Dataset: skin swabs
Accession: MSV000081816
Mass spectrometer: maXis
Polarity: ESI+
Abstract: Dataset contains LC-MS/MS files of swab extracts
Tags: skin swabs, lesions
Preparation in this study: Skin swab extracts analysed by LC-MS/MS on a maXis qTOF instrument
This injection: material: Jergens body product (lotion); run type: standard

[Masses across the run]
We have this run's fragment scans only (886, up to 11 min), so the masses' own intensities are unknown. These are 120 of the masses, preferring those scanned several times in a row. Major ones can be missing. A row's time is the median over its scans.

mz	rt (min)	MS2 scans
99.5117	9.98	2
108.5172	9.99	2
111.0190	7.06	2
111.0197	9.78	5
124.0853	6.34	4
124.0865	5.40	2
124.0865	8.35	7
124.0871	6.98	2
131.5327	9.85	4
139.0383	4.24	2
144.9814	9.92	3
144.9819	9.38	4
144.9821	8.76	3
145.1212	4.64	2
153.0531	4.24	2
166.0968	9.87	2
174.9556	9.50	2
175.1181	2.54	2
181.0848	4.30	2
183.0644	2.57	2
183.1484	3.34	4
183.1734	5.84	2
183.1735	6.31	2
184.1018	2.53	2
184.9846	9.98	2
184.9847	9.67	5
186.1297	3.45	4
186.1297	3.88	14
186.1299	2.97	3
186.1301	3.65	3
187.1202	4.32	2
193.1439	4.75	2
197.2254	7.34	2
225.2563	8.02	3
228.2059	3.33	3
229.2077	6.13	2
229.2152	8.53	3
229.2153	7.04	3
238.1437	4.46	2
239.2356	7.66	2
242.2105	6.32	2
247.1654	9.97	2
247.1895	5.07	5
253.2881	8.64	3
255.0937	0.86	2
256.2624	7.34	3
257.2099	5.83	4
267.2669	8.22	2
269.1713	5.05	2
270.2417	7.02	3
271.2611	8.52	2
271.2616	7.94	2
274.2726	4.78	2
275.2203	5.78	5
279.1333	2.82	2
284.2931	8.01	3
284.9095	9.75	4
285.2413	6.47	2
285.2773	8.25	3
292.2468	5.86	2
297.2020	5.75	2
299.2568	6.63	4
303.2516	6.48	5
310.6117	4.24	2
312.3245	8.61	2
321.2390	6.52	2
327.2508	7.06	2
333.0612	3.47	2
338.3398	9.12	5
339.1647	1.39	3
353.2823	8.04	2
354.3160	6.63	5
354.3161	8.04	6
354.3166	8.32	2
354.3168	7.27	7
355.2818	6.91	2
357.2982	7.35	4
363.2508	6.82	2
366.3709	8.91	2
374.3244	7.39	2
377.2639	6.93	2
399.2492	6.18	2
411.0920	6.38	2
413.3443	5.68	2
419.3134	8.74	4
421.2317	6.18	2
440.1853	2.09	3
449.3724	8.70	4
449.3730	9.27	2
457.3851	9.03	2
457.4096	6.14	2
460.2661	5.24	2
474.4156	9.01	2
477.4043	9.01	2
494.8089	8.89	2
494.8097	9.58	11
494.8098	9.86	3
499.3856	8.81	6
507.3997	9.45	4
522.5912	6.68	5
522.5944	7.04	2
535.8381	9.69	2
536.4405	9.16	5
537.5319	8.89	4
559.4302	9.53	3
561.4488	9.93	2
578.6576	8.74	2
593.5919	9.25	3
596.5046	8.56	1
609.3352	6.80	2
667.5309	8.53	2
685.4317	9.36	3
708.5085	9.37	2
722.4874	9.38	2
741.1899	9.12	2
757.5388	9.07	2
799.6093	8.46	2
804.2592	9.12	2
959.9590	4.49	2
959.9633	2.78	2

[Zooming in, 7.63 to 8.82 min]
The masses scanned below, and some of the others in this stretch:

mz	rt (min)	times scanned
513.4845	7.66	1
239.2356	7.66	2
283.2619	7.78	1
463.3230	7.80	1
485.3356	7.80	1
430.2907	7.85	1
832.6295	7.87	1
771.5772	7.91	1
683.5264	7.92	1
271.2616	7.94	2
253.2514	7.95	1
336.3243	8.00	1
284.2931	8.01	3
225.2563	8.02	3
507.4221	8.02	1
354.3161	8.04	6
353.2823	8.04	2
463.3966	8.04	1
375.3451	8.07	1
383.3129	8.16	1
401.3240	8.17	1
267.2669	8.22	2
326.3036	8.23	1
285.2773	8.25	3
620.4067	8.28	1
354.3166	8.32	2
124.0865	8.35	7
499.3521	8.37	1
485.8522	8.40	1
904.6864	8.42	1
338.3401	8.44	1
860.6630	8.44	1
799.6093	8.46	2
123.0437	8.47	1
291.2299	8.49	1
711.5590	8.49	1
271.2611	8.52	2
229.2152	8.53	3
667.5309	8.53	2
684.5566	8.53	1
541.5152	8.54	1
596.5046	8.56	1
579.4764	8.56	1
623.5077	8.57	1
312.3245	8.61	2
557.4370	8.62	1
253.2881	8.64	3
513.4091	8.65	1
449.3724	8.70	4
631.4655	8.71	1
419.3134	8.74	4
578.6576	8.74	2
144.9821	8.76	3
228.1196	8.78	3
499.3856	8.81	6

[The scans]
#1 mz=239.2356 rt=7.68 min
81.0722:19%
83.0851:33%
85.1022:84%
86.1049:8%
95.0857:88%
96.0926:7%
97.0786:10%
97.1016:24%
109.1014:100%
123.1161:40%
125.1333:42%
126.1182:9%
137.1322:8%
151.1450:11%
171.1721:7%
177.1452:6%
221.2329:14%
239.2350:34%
Ion formula C16H31O+; adduct and structure open. May be an in-source fragment.
Peak formulas, by exact mass:
- 83.0851 C6H11+
- 85.1022 C6H13+
- 95.0857 C7H11+
- 97.1016 C7H13+
- 109.1014 C8H13+
- 123.1161 C9H15+
- 125.1333 C9H17+
- 137.1322 C10H17+
- 171.1721 C11H23O+ loss of C5H8
- 239.2350 C16H31O+ precursor

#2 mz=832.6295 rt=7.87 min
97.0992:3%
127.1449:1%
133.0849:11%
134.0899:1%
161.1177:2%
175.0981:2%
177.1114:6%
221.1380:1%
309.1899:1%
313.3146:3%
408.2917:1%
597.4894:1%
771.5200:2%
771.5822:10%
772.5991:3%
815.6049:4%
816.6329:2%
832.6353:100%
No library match. No confident formula. Precursor loses NH3 to 815.6049. By mass alone: 97.0992 C7H13+.

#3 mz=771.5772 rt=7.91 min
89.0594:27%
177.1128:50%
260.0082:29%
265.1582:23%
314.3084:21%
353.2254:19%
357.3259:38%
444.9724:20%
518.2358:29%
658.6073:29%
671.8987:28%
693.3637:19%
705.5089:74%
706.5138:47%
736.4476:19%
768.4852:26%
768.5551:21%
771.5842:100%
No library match. No confident formula. By mass alone: 89.0594 C4H9O2+. Possible markers: 89.0594 (polyethylene glycol unit).

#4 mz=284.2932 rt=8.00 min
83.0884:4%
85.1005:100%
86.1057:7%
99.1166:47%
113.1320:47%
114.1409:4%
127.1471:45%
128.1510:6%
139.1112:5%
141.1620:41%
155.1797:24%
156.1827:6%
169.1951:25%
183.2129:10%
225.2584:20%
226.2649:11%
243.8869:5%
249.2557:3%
Ion formula C18H38NO+; adduct and structure open.
Peak formulas, by exact mass:
- 85.1005 C6H13+
- 99.1166 C7H15+
- 113.1320 C8H17+
- 127.1471 C9H19+
- 139.1112 C9H15O+
- 141.1620 C10H21+
- 155.1797 C11H23+
- 169.1951 C12H25+
- 225.2584 C16H33+ loss of C2H5NO

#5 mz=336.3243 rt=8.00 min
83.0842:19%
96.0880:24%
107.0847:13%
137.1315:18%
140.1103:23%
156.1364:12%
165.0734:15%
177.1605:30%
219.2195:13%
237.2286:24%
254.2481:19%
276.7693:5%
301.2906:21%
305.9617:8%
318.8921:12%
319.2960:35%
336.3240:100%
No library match. No confident formula. Precursor loses NH3 to 319.2960. By mass alone: 83.0842 C6H11+.

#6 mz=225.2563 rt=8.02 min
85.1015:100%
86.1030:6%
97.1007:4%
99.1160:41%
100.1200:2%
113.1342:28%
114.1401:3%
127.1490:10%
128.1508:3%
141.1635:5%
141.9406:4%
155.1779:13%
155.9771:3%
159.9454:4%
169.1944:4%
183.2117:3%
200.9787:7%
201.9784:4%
Ion formula C16H33+; adduct and structure open.
Peak formulas, by exact mass:
- 85.1015 C6H13+
- 99.1160 C7H15+
- 113.1342 C8H17+
- 127.1490 C9H19+ loss of C7H14
- 141.1635 C10H21+ loss of C6H12
- 155.1779 C11H23+ loss of C5H10
- 169.1944 C12H25+ loss of C4H8

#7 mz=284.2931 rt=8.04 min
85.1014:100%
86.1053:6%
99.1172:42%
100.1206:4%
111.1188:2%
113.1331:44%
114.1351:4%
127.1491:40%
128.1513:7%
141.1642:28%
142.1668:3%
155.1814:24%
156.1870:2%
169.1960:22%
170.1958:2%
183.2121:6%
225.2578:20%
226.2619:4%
Ion formula C18H38NO+; adduct and structure open.
Peak formulas, by exact mass:
- 85.1014 C6H13+
- 99.1172 C7H15+
- 113.1331 C8H17+
- 127.1491 C9H19+
- 141.1642 C10H21+
- 169.1960 C12H25+
- 183.2121 C13H27+
- 225.2578 C16H33+ loss of C2H5NO

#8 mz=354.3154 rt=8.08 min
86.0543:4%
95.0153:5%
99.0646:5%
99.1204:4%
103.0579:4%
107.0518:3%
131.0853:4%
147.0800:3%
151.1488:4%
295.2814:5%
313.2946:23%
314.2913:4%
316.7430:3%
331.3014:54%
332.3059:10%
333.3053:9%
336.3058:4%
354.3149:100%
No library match. No confident formula. By mass alone: 151.1488 C11H19+, 99.0646 C3H7N4+.

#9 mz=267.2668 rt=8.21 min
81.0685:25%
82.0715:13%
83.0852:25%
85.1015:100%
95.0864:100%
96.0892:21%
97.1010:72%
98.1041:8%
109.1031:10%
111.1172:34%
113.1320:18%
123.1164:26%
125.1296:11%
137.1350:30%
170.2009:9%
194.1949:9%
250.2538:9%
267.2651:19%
Ion formula C18H35O+; adduct and structure open.
Peak formulas, by exact mass:
- 81.0685 C6H9+
- 83.0852 C6H11+
- 85.1015 C6H13+
- 95.0864 C7H11+
- 97.1010 C7H13+
- 111.1172 C8H15+
- 113.1320 C8H17+
- 123.1164 C9H15+
- 267.2651 C18H35O+ precursor
Chance of each structure for C18H36O2 [M+H-H2O]+:
- stearic acid, CCCCCCCCCCCCCCCCCC(=O)O, p=0.10
- something else, p=0.90

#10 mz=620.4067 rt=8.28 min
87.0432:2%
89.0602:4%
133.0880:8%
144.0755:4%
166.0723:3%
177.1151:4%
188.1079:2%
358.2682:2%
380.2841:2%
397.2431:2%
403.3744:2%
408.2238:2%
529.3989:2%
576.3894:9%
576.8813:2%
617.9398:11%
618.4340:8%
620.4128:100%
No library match. No confident formula. By mass alone: 89.0602 C4H9O2+, 87.0432 C4H7O2+. Possible markers: 89.0602 (polyethylene glycol unit).

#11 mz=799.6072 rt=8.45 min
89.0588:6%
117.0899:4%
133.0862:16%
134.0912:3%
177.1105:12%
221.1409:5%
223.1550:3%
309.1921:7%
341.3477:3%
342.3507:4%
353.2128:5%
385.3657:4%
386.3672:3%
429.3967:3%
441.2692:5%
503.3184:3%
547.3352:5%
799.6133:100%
Best ion formula, uncertain: C42H87O13+.
Peak formulas, by exact mass:
- 89.0588 C4H9O2+
- 117.0899 C6H13O2+
- 133.0862 C6H13O3+
- 177.1105 C8H17O4+
- 223.1550 C10H23O5+
- 309.1921 C14H29O7+
- 385.3657 C24H49O3+
- 429.3967 C26H53O4+
- 441.2692 C20H41O10+
- 547.3352 C24H51O13+
- 799.6133 C42H87O13+ precursor
Chance of each structure for C42H86O13 [M+H]+:
- CCCCCCCCCCCCCCCCCCOCCOCCOCCOCCOCCOCCOCCOCCOCCOCCOCCOCCO, p=0.38
- something else, p=0.62

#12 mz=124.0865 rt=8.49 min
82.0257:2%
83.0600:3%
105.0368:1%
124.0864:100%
Best ion formula, uncertain: C6H10N3+.

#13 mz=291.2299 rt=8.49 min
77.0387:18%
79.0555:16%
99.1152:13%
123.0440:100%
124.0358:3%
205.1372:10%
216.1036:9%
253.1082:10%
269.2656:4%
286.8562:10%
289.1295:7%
Tentatively alkyl (c12-15) benzoate, CCCCCCCCCCCCOC(=O)c1ccccc1 or a related isomer (C19H30O2, [M+H]+).
Peak formulas, by exact mass:
- 77.0387 C6H5+
- 79.0555 C6H7+
- 99.1152 C7H15+
- 123.0440 C7H7O2+

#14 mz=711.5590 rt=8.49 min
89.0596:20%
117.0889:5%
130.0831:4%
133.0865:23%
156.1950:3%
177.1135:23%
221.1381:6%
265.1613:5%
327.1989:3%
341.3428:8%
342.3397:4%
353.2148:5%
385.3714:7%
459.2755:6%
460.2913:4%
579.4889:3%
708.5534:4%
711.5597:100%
Ion C38H79O11+, likely [M+H]+ of C38H78O11; structure open.
Peak formulas, by exact mass:
- 341.3428 C22H45O2+
- 385.3714 C24H49O3+
- 459.2755 C20H43O11+
- 579.4889 C32H67O8+
- 711.5597 C38H79O11+ precursor
Chance of each structure for C38H78O11 [M+H]+:
- CCCCCCCCCCCCCCCCCCOCCOCCOCCOCCOCCOCCOCCOCCOCCOCCO, p=0.44
- something else, p=0.56

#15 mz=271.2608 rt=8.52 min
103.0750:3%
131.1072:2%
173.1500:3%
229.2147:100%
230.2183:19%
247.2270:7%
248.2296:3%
Ion C17H35O2+, likely [M+H]+ of C17H34O2; structure open. Class: Fatty Acyls.
Peak formulas, by exact mass:
- 229.2147 C14H29O2+ loss of C3H6

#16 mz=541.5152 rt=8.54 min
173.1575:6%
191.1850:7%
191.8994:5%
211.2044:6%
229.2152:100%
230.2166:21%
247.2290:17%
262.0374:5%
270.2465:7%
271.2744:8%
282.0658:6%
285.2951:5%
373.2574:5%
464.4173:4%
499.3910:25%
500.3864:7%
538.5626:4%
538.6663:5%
Comes out with scan 15, and the two masses fit one molecule, C17H34O2, as [M+H]+ there and [2M+H]+ here. So this ion is probably C34H69O4+.
Peak formulas, by exact mass:
- 211.2044 C14H27O+
- 229.2152 C14H29O2+
- 247.2290 C14H31O3+

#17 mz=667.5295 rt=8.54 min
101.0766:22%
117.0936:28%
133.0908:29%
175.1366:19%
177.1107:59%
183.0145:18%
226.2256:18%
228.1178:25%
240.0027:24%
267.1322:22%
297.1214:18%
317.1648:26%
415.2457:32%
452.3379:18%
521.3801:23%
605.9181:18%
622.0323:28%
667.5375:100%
Best ion formula, uncertain: C36H75O10+. This scan alone may not settle the call. Much of the strong signal is not assigned to this ion.

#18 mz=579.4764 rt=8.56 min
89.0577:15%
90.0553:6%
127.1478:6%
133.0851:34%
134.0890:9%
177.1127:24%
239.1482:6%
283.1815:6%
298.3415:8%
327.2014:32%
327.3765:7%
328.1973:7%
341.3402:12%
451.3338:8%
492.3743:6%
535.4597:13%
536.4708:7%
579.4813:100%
Ion C32H67O8+, likely [M+H]+ of C32H66O8; structure open. Class: Organooxygen compounds. This scan alone may not settle the call.
Peak formulas, by exact mass:
- 127.1478 C9H19+
- 239.1482 C10H23O6+
- 327.2014 C14H31O8+
- 341.3402 C22H45O2+
- 535.4597 C30H63O7+ loss of C2H4O
- 579.4813 C32H67O8+ precursor
Chance of each structure for C32H66O8 [M+H]+:
- CCCCCCCCCCCCCCCCCCOCCOCCOCCOCCOCCOCCOCCO, p=0.33
- something else, p=0.67

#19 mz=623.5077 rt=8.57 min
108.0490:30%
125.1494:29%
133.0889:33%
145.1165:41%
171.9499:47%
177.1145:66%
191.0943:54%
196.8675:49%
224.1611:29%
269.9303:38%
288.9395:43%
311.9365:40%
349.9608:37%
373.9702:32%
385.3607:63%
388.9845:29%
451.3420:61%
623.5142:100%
Best ion formula, uncertain: C34H71O9+. This scan alone may not settle the call. Much of the strong signal is not assigned to this ion.

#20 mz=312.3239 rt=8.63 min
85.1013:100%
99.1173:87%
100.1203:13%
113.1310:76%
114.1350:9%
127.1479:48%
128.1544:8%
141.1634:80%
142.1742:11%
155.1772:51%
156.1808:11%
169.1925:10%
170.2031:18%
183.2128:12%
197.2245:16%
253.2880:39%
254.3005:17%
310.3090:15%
Ion formula C20H42NO+; adduct and structure open.
Peak formulas, by exact mass:
- 85.1013 C6H13+
- 99.1173 C7H15+
- 113.1310 C8H17+
- 127.1479 C9H19+
- 141.1634 C10H21+
- 197.2245 C14H29+
- 253.2880 C18H37+ loss of C2H5NO

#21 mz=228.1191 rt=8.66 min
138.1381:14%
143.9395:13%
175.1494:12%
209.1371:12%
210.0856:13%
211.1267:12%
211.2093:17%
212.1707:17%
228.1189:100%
Ion formula C9H19NNaO4+; adduct and structure open. Another ion of the same compound would help confirm this.

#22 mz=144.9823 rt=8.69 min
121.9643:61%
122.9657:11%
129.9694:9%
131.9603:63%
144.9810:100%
Probably not a sample metabolite as such: iron adduct ion, FeC3H7NO2+. This scan alone may not settle the call.

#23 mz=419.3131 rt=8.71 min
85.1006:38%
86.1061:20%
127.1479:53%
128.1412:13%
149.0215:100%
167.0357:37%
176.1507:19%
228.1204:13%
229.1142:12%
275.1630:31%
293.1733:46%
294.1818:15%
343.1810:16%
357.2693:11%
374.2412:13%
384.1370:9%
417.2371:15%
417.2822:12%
Likely Diisononyl phthalate, CC(C)CCCCCCOC(=O)c1ccccc1C(=O)OCCCCCCC(C)C or a close isomer (C26H42O4, [M+H]+). This scan alone may not settle the call.
Peak formulas, by exact mass:
- 85.1006 C6H13+
- 127.1479 C9H19+
- 149.0215 C8H5O3+
- 275.1630 C17H23O3+
- 293.1733 C17H25O4+
Chance of each structure for C26H42O4 [M+H]+:
- Diisononyl phthalate, CC(C)CCCCCCOC(=O)c1ccccc1C(=O)OCCCCCCC(C)C, p=0.35
- Bis(3,5,5-trimethylhexyl) phthalate, CC(CCOC(=O)c1ccccc1C(=O)OCCC(C)CC(C)(C)C)CC(C)(C)C, p=0.12
- bis(3,3-dimethylheptan-2-yl) benzene-1,2-dicarboxylate, CCCCC(C)(C)C(C)OC(=O)c1ccccc1C(=O)OC(C)C(C)(C)CCCC, p=0.06
- bis(4,5,5-trimethylhexyl) benzene-1,2-dicarboxylate, CC(CCCOC(=O)c1ccccc1C(=O)OCCCC(C)C(C)(C)C)C(C)(C)C, p=0.04
- bis(4,6-dimethylheptyl) benzene-1,2-dicarboxylate, CC(C)CC(C)CCCOC(=O)c1ccccc1C(=O)OCCCC(C)CC(C)C, p=0.03
- something else, p=0.40

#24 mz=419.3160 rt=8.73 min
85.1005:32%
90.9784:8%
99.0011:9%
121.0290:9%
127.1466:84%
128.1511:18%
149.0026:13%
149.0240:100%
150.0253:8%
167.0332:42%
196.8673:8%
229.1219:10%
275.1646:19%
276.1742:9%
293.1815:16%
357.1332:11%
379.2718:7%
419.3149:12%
Tentatively Diisononyl phthalate, CC(C)CCCCCCOC(=O)c1ccccc1C(=O)OCCCCCCC(C)C or a related isomer (C26H42O4, [M+H]+).
Peak formulas, by exact mass:
- 85.1005 C6H13+
- 121.0290 C7H5O2+
- 127.1466 C9H19+
- 149.0240 C8H5O3+
- 167.0332 C8H7O4+
- 229.1219 C15H17O2+
- 275.1646 C17H23O3+
- 419.3149 C26H43O4+ precursor
Chance of each structure for C26H42O4 [M+H]+:
- Diisononyl phthalate, CC(C)CCCCCCOC(=O)c1ccccc1C(=O)OCCCCCCC(C)C, p=0.42
- Bis(3,5,5-trimethylhexyl) phthalate, CC(CCOC(=O)c1ccccc1C(=O)OCCC(C)CC(C)(C)C)CC(C)(C)C, p=0.06
- Di(2,6-dimethyl-4-heptyl) phthalate, CC(C)CC(CC(C)C)OC(=O)c1ccccc1C(=O)OC(CC(C)C)CC(C)C, p=0.03
- bis(4,6-dimethylheptyl) benzene-1,2-dicarboxylate, CC(C)CC(C)CCCOC(=O)c1ccccc1C(=O)OCCCC(C)CC(C)C, p=0.03
- something else, p=0.46

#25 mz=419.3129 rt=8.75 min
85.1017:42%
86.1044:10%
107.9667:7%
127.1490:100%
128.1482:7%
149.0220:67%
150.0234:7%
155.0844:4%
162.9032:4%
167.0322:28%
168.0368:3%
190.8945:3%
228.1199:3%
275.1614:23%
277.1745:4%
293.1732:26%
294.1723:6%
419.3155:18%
Tentatively Diisononyl phthalate, CC(C)CCCCCCOC(=O)c1ccccc1C(=O)OCCCCCCC(C)C or a related isomer (C26H42O4, [M+H]+). Class: Benzene and substituted derivatives.
Peak formulas, by exact mass:
- 85.1017 C6H13+
- 127.1490 C9H19+
- 149.0220 C8H5O3+
- 155.0844 C12H11+
- 167.0322 C8H7O4+
- 275.1614 C17H23O3+
- 293.1732 C17H25O4+
- 419.3155 C26H43O4+ precursor
Chance of each structure for C26H42O4 [M+H]+:
- Diisononyl phthalate, CC(C)CCCCCCOC(=O)c1ccccc1C(=O)OCCCCCCC(C)C, p=0.43
- Bis(3,5,5-trimethylhexyl) phthalate, CC(CCOC(=O)c1ccccc1C(=O)OCCC(C)CC(C)(C)C)CC(C)(C)C, p=0.06
- Di(2,6-dimethyl-4-heptyl) phthalate, CC(C)CC(CC(C)C)OC(=O)c1ccccc1C(=O)OC(CC(C)C)CC(C)C, p=0.03
- bis(4,6-dimethylheptyl) benzene-1,2-dicarboxylate, CC(C)CC(C)CCCOC(=O)c1ccccc1C(=O)OCCCC(C)CC(C)C, p=0.03
- something else, p=0.45

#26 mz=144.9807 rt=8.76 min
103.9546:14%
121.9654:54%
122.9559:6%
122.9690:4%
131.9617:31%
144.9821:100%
Likely inorganic or metal-containing ion.

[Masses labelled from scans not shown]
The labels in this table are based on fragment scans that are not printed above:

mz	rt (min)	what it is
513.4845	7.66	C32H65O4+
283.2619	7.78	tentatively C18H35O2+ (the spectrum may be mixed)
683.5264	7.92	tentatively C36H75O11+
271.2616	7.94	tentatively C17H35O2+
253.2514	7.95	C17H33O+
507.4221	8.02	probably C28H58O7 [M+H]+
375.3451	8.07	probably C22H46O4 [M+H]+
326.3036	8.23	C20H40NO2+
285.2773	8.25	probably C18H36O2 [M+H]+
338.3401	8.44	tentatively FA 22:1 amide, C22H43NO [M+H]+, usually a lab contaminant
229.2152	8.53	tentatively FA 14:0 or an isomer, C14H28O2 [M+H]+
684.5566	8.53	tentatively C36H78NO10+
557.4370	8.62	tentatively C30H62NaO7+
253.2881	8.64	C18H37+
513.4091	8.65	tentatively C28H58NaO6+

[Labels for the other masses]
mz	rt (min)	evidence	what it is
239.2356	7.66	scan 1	C16H31O+
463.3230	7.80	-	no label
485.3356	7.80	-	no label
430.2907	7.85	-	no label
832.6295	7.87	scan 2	no label
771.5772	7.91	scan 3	no label
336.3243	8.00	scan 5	no label
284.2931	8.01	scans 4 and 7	C18H38NO+
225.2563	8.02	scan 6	C16H33+
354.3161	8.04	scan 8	no label
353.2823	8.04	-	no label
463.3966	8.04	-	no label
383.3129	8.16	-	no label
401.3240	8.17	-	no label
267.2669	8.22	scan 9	C18H35O+
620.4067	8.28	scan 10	no label
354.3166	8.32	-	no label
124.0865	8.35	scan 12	tentatively C6H10N3+
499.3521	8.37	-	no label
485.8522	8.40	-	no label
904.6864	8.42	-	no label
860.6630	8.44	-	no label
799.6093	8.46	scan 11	tentatively C42H87O13+
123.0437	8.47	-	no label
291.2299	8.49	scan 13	tentatively alkyl (c12-15) benzoate or an isomer, C19H30O2 [M+H]+, usually a lab contaminant
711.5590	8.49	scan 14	probably C38H78O11 [M+H]+
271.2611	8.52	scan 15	probably C17H34O2 [M+H]+
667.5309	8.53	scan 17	tentatively C36H75O10+ (the spectrum may be mixed)
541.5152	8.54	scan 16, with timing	probably [2M+H]+ of the molecule that gives 271.2611 (C17H34O2)
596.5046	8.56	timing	probably [M+NH4]+ of the molecule that gives 579.4764 (C32H66O8)
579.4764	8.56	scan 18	probably C32H66O8 [M+H]+
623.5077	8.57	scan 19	tentatively C34H71O9+ (the spectrum may be mixed)
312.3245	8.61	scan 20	C20H42NO+
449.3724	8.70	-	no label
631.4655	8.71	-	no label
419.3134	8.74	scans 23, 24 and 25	likely Diisononyl phthalate or an isomer, C26H42O4 [M+H]+, usually a lab contaminant
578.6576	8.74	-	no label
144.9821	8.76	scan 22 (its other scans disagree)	probably an iron adduct ion
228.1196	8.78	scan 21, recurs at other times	probably C9H19NNaO4+ (perhaps background, or a peak's tail)
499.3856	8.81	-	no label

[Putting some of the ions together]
- At 8.52 min, 2 masses probably come from one molecule, C17H34O2: 271.2611 [M+H]+ and 541.5152 [2M+H]+.
- At 8.56 min, 2 masses probably come from one molecule, C32H66O8: 579.4764 [M+H]+ and 596.5046 [M+NH4]+.